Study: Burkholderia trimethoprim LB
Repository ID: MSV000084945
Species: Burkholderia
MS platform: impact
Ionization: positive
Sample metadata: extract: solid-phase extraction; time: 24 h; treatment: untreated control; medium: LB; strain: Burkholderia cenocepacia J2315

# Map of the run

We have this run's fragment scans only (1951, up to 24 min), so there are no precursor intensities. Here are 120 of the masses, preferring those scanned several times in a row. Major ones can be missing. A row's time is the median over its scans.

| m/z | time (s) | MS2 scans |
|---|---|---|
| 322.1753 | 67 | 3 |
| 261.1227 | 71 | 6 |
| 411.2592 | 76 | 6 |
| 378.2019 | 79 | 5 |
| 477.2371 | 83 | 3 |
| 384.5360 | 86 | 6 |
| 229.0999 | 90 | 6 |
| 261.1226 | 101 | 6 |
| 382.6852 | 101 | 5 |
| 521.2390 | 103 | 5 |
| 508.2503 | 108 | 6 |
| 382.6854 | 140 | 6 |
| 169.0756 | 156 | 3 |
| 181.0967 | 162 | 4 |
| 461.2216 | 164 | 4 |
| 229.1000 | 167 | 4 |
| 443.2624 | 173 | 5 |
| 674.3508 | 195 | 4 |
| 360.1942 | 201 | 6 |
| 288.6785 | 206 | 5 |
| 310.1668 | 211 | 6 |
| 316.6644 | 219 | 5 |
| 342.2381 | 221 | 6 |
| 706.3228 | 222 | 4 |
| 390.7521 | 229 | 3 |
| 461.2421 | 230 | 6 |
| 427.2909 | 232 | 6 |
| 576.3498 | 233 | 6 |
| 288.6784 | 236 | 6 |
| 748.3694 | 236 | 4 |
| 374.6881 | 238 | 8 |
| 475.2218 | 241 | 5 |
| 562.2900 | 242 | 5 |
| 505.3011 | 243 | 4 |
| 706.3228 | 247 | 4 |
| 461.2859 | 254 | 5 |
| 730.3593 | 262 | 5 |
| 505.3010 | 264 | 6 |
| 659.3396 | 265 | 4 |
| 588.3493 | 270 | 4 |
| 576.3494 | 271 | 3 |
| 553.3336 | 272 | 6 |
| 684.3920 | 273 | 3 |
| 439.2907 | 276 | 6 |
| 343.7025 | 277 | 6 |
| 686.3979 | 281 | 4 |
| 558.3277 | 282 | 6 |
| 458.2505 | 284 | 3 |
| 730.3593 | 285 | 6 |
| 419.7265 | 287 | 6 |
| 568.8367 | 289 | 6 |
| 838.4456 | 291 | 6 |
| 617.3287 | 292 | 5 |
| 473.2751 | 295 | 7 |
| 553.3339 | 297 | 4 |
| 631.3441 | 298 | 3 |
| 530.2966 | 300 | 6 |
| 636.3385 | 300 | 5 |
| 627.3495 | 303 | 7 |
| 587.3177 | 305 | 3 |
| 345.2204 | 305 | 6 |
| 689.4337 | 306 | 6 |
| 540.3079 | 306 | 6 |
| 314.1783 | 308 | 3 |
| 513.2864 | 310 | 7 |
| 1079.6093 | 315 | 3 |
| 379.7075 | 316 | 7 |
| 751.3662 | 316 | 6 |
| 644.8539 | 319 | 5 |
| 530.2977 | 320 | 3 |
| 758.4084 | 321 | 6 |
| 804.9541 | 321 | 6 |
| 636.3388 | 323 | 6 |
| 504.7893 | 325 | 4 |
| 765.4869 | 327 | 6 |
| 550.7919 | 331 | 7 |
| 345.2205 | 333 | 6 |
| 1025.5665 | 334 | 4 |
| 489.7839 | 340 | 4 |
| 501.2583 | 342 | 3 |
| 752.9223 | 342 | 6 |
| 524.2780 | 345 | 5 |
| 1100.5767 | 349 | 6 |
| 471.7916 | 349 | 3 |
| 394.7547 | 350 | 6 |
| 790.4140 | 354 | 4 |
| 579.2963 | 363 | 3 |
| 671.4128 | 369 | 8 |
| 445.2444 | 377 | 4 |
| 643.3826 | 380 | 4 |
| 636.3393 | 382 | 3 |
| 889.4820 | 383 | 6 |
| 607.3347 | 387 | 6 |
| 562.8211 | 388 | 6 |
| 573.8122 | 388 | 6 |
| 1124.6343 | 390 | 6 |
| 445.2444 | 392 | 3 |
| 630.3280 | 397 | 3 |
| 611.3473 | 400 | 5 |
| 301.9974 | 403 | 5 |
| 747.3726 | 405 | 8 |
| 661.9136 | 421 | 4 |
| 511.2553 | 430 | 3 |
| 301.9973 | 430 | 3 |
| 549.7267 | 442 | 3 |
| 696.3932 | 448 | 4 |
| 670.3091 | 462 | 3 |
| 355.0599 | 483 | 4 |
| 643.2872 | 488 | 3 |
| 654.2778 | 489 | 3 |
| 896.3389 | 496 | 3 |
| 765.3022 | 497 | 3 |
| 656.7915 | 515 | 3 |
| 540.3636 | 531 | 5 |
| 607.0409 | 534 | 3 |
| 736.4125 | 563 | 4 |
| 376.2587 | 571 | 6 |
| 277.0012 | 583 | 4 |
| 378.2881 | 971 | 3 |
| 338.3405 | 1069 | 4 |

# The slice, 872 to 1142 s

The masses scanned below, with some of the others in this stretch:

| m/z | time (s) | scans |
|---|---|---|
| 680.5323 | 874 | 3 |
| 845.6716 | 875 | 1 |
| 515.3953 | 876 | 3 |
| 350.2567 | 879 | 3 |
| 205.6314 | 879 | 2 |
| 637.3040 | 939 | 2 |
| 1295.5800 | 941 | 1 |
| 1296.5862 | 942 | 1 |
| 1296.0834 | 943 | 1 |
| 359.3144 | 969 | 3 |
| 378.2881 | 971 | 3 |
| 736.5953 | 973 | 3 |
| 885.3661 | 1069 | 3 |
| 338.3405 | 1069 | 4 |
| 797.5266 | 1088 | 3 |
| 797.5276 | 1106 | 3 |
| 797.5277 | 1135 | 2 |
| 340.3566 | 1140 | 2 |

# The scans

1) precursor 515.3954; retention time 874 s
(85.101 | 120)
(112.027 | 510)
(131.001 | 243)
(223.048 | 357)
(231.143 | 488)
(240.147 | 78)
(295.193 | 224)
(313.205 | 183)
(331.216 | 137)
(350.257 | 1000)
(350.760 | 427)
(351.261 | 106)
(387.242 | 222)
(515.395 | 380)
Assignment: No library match. No formula scored well. Fragments with one fitting formula: 85.101 C6H13+.

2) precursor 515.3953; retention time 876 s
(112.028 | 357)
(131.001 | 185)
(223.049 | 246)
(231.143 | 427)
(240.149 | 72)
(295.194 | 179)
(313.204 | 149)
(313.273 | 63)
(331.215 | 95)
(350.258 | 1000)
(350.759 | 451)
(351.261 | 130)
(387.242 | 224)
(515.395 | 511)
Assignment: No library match. No formula scored well.

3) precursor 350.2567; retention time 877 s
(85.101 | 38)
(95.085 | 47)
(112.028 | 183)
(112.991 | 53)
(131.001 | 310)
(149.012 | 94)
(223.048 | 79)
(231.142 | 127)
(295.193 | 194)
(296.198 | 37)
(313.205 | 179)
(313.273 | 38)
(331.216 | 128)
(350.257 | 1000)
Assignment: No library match. No formula scored well. Fragments with one fitting formula: 95.085 C7H11+, 85.101 C6H13+.

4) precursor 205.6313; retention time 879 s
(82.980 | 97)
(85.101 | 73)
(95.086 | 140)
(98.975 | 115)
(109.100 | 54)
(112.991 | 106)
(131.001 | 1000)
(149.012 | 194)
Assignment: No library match. No formula scored well.

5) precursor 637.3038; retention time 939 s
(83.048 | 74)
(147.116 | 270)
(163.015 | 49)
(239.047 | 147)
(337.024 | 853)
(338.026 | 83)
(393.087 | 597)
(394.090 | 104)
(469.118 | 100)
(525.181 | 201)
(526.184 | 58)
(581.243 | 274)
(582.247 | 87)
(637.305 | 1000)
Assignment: Ion formula probably C33H51O8P2+. (p = 0.58).
Peak assignments:
  637.305 precursor
  581.243 C29H43O8P2+ (C4H8 lost)
  525.181 C25H35O8P2+
  469.118 C21H27O8P2+
  393.087 C15H23O8P2+
  337.024 C11H15O8P2+
  239.047 C11H12O4P+
  163.015 C5H8O4P+
  147.116 C11H15+
  83.048 C5H7O+
Chance of each structure for C33H50O8P2 [M+H]+:
  CC(C)(C)c1ccc(OP2(=O)OCC3(CO2)COP(=O)(Oc2ccc(C(C)(C)C)cc2C(C)(C)C)OC3)c(C(C)(C)C)c1, p=47%
  not listed, p=53%

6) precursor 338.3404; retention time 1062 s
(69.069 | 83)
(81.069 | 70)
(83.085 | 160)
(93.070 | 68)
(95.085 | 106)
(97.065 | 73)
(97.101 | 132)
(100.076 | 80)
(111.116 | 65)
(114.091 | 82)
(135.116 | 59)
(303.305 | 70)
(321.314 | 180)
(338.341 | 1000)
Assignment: C22H44NO+; most likely C22H43NO as [M+H]+. No structure assigned. (p = 0.96).
Peak assignments:
  338.341 precursor
  321.314 C22H41O+ (NH3 lost)
  303.305 C22H39+ (H2O + NH3 lost)
  135.116 C10H15+
  114.091 C6H12NO+
  111.116 C8H15+
  100.076 C5H10NO+
  97.101 C7H13+
  97.065 C6H9O+
  95.085 C7H11+
  93.070 C7H9+
  83.085 C6H11+
  81.069 C6H9+
  69.069 C5H9+

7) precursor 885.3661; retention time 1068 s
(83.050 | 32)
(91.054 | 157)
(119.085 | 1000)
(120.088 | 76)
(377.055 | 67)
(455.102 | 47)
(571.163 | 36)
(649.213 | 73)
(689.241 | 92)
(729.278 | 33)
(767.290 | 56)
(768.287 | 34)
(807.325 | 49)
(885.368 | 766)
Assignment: Ion formula probably C53H59O8P2+. A better scan would help confirm this. (p = 0.68).
Peak assignments:
  885.368 precursor
  649.213 C42H34O5P+
  119.085 C9H11+
  91.054 C7H7+
Chance of each structure for C53H58O8P2 [M+H]+:
  CC(C)(c1ccccc1)c1ccc(OP2(=O)OCC3(CO2)COP(=O)(Oc2ccc(C(C)(C)c4ccccc4)cc2C(C)(C)c2ccccc2)OC3)c(C(C)(C)c2ccccc2)c1, p=36%
  not listed, p=64%

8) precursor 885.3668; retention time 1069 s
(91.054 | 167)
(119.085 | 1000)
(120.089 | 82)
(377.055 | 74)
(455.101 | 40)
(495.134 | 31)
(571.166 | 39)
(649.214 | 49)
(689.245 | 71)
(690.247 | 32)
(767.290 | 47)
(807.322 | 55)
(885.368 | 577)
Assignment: Ion formula probably C53H59O8P2+. A better scan would help confirm this. (p = 0.71).
Peak assignments:
  885.368 precursor
  807.322 C47H53O8P2+ (C6H6 lost)
  689.245 C45H38O5P+
  649.214 C42H34O5P+
  377.055 C14H19O8P2+
  119.085 C9H11+
  91.054 C7H7+
Chance of each structure for C53H58O8P2 [M+H]+:
  CC(C)(c1ccccc1)c1ccc(OP2(=O)OCC3(CO2)COP(=O)(Oc2ccc(C(C)(C)c4ccccc4)cc2C(C)(C)c2ccccc2)OC3)c(C(C)(C)c2ccccc2)c1, p=36%
  not listed, p=64%

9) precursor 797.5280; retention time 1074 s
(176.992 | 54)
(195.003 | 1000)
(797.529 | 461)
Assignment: Ion formula probably C42H79NaO10P+.
Peak assignments:
  797.529 precursor
  195.003 C3H9NaO6P+
  176.992 C3H7NaO5P+

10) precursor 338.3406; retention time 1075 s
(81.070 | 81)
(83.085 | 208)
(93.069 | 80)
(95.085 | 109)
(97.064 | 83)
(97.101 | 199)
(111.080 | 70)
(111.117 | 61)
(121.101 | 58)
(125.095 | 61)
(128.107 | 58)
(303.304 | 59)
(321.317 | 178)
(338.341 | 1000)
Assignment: C22H44NO+; most likely C22H43NO as [M+H]+. No structure assigned. (p = 0.93).
Peak assignments:
  338.341 precursor
  303.304 C22H39+ (H2O + NH3 lost)
  128.107 C7H14NO+
  125.095 C8H13O+
  121.101 C9H13+
  111.117 C8H15+
  111.080 C7H11O+
  97.101 C7H13+
  97.064 C6H9O+
  95.085 C7H11+
  93.069 C7H9+
  83.085 C6H11+
  81.070 C6H9+

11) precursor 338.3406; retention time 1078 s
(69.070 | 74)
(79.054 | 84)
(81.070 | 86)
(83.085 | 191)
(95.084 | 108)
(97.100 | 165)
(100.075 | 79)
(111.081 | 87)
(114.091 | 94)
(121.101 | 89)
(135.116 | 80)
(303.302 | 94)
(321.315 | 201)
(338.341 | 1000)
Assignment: C22H44NO+; most likely C22H43NO as [M+H]+. No structure assigned. (p = 0.93).
Peak assignments:
  338.341 precursor
  321.315 C22H41O+ (NH3 lost)
  135.116 C10H15+
  121.101 C9H13+
  114.091 C6H12NO+
  111.081 C7H11O+
  100.075 C5H10NO+
  95.084 C7H11+
  83.085 C6H11+
  81.070 C6H9+
  79.054 C6H7+
  69.070 C5H9+

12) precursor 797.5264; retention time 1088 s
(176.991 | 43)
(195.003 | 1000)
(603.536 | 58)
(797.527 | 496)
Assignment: Ion formula probably C42H79NaO10P+.
Peak assignments:
  797.527 precursor
  195.003 C3H9NaO6P+
  176.991 C3H7NaO5P+

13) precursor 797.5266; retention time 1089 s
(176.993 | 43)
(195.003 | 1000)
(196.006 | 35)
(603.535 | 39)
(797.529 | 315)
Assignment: Ion formula probably C42H79NaO10P+.
Peak assignments:
  797.529 precursor
  195.003 C3H9NaO6P+

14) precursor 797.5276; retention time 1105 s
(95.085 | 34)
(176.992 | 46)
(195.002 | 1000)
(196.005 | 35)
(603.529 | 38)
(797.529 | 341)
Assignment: Ion formula probably C42H79NaO10P+.
Peak assignments:
  797.529 precursor
  195.002 C3H9NaO6P+
  176.992 C3H7NaO5P+

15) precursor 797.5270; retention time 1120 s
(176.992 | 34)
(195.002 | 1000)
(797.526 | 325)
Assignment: Ion formula probably C42H79NaO10P+.
Peak assignments:
  797.526 precursor
  195.002 C3H9NaO6P+

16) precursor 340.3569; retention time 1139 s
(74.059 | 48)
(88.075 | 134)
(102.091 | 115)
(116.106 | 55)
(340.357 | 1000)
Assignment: [M+H]+ of C22H45NO; a weak lead is Docosanamide, CCCCCCCCCCCCCCCCCCCCCC(N)=O or something close to it. (p = 0.69). Class: Fatty Acyls.
Peak assignments:
  340.357 precursor
  102.091 C5H12NO+
  88.075 C4H10NO+
  74.059 C3H8NO+

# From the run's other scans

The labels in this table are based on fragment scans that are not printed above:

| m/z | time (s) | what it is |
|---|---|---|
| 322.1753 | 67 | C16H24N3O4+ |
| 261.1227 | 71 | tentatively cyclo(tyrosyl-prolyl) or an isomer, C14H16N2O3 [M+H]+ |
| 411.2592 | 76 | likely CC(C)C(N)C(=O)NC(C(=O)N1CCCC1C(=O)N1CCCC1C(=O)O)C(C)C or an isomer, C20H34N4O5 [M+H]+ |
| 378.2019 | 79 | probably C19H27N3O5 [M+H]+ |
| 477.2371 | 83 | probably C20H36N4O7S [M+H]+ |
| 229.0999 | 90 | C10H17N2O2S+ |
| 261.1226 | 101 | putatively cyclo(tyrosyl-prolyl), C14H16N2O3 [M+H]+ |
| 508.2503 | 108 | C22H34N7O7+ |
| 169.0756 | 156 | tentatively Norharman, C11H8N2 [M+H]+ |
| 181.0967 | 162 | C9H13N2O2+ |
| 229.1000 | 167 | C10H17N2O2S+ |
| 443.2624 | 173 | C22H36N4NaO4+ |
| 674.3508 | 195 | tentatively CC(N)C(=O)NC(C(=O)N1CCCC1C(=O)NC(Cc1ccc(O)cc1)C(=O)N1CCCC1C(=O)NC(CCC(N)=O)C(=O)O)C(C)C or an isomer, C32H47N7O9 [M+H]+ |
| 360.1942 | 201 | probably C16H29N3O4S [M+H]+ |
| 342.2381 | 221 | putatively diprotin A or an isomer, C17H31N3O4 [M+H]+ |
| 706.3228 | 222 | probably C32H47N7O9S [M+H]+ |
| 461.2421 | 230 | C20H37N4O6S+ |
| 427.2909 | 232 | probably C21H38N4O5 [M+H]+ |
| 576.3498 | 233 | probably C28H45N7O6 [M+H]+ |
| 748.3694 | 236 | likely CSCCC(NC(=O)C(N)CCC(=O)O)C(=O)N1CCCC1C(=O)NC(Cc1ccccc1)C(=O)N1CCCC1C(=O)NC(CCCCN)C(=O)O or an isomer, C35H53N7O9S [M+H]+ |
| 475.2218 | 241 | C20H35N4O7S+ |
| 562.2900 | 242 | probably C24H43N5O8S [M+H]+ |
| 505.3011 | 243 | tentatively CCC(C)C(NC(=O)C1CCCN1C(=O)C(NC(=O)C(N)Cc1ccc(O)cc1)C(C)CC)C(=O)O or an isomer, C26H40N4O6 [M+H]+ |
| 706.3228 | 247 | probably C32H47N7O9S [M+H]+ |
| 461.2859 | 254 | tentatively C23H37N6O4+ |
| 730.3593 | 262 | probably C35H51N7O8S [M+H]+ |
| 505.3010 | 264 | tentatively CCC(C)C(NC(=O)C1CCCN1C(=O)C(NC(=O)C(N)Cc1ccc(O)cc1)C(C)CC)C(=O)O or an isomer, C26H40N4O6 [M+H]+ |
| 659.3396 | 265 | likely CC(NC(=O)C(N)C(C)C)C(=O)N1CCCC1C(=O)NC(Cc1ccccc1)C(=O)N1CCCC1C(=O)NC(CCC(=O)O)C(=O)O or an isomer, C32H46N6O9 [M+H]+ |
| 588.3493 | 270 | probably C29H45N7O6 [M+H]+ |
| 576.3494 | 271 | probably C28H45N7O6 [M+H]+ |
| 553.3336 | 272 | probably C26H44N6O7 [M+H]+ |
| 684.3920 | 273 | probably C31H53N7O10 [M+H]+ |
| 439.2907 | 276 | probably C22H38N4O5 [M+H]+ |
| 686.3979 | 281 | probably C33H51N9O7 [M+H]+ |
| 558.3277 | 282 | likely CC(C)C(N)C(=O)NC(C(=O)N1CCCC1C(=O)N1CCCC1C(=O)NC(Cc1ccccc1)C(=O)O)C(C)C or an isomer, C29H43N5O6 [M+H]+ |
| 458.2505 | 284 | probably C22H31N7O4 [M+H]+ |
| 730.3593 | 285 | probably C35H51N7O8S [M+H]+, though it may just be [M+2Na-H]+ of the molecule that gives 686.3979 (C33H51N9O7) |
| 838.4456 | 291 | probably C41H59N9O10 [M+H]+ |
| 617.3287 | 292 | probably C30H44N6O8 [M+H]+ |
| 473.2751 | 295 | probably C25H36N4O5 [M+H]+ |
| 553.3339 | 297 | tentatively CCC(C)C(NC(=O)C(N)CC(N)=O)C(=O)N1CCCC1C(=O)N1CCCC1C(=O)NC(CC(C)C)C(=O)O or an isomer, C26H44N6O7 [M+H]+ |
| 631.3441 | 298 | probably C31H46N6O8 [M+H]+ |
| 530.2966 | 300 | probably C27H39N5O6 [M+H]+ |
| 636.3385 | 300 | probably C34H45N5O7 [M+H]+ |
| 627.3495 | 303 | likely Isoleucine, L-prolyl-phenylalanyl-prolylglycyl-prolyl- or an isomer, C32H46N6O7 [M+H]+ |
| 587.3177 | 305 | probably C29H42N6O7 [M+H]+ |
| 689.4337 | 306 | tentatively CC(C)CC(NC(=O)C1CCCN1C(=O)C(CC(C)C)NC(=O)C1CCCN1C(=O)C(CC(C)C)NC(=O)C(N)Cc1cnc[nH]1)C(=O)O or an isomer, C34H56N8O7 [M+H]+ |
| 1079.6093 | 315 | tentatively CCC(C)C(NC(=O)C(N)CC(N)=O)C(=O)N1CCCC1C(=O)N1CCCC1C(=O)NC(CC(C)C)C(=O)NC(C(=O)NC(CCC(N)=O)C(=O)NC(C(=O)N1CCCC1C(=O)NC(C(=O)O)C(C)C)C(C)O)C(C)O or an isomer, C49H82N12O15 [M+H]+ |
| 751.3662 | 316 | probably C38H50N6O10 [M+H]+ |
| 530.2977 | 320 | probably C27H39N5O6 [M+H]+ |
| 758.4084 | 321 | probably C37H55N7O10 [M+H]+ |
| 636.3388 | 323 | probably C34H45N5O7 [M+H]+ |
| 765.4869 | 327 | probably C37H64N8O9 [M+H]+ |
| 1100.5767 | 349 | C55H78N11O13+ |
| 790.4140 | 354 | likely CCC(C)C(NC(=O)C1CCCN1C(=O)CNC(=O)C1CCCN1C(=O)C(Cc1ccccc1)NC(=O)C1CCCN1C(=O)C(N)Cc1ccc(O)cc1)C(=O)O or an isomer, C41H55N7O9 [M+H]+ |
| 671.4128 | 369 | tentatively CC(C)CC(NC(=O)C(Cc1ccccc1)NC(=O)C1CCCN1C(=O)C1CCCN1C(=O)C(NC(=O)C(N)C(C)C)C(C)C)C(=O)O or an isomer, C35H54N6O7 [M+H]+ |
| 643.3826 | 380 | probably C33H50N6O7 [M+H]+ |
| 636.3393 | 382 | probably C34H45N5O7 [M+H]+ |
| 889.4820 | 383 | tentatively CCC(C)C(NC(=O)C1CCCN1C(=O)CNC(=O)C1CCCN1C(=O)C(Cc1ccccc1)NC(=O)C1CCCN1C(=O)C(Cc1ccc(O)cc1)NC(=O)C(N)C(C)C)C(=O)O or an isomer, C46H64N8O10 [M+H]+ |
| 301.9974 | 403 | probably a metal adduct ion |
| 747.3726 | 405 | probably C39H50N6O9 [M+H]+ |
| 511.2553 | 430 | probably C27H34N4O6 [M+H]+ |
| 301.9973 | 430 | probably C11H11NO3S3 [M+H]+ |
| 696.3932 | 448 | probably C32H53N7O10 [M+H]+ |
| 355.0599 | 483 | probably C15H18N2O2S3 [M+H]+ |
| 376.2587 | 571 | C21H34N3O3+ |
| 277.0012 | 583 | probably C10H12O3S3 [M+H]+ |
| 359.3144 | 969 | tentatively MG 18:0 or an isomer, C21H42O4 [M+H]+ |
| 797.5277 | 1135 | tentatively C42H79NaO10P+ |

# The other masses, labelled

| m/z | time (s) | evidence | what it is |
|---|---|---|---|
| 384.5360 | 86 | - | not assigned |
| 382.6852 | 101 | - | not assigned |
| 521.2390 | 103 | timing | probably [2M+H]+ of the molecule that gives 261.1226 (putatively cyclo(tyrosyl-prolyl)) |
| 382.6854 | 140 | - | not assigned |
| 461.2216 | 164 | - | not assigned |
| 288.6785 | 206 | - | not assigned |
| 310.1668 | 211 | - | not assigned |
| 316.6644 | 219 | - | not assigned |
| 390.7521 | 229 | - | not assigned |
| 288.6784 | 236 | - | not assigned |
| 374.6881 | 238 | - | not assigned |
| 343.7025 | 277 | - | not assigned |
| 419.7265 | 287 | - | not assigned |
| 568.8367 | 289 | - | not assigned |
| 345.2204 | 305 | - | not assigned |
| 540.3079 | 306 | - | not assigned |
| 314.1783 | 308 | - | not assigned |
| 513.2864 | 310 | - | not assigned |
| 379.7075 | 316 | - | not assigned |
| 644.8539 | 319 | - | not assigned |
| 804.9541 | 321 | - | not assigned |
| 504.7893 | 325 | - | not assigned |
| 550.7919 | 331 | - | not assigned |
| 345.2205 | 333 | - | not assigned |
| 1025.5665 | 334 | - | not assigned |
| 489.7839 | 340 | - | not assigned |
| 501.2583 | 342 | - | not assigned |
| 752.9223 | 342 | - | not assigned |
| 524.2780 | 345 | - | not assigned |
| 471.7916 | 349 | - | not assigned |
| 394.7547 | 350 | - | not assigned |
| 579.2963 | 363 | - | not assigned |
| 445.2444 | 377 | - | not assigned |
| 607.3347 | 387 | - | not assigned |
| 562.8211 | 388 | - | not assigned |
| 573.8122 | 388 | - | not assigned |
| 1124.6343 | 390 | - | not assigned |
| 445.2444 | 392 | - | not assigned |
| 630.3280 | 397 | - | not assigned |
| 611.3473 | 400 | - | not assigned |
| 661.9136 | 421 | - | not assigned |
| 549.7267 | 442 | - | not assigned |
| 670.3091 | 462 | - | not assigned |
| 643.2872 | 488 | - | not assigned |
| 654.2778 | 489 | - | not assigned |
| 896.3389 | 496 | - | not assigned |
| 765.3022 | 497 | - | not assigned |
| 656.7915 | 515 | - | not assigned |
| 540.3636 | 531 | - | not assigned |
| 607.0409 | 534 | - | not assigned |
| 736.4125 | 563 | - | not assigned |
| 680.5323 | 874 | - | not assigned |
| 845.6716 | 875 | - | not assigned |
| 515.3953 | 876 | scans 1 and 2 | not assigned |
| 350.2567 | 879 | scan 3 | not assigned |
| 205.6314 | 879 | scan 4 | not assigned |
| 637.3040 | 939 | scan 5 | tentatively C33H51O8P2+ |
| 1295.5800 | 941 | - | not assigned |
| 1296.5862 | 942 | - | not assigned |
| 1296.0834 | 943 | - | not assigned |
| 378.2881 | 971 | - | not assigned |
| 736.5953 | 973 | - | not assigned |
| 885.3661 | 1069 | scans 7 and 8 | tentatively C53H59O8P2+ |
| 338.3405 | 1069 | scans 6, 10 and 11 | probably C22H43NO [M+H]+ |
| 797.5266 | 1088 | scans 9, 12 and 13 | tentatively C42H79NaO10P+ |
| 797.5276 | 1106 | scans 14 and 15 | tentatively C42H79NaO10P+ |
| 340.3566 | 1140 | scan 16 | tentatively Docosanamide or an isomer, C22H45NO [M+H]+, usually a lab contaminant |

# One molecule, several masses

- At 101 s, 2 masses probably come from one molecule, putatively cyclo(tyrosyl-prolyl) (C14H16N2O3): 261.1226 [M+H]+ and 521.2390 [2M+H]+.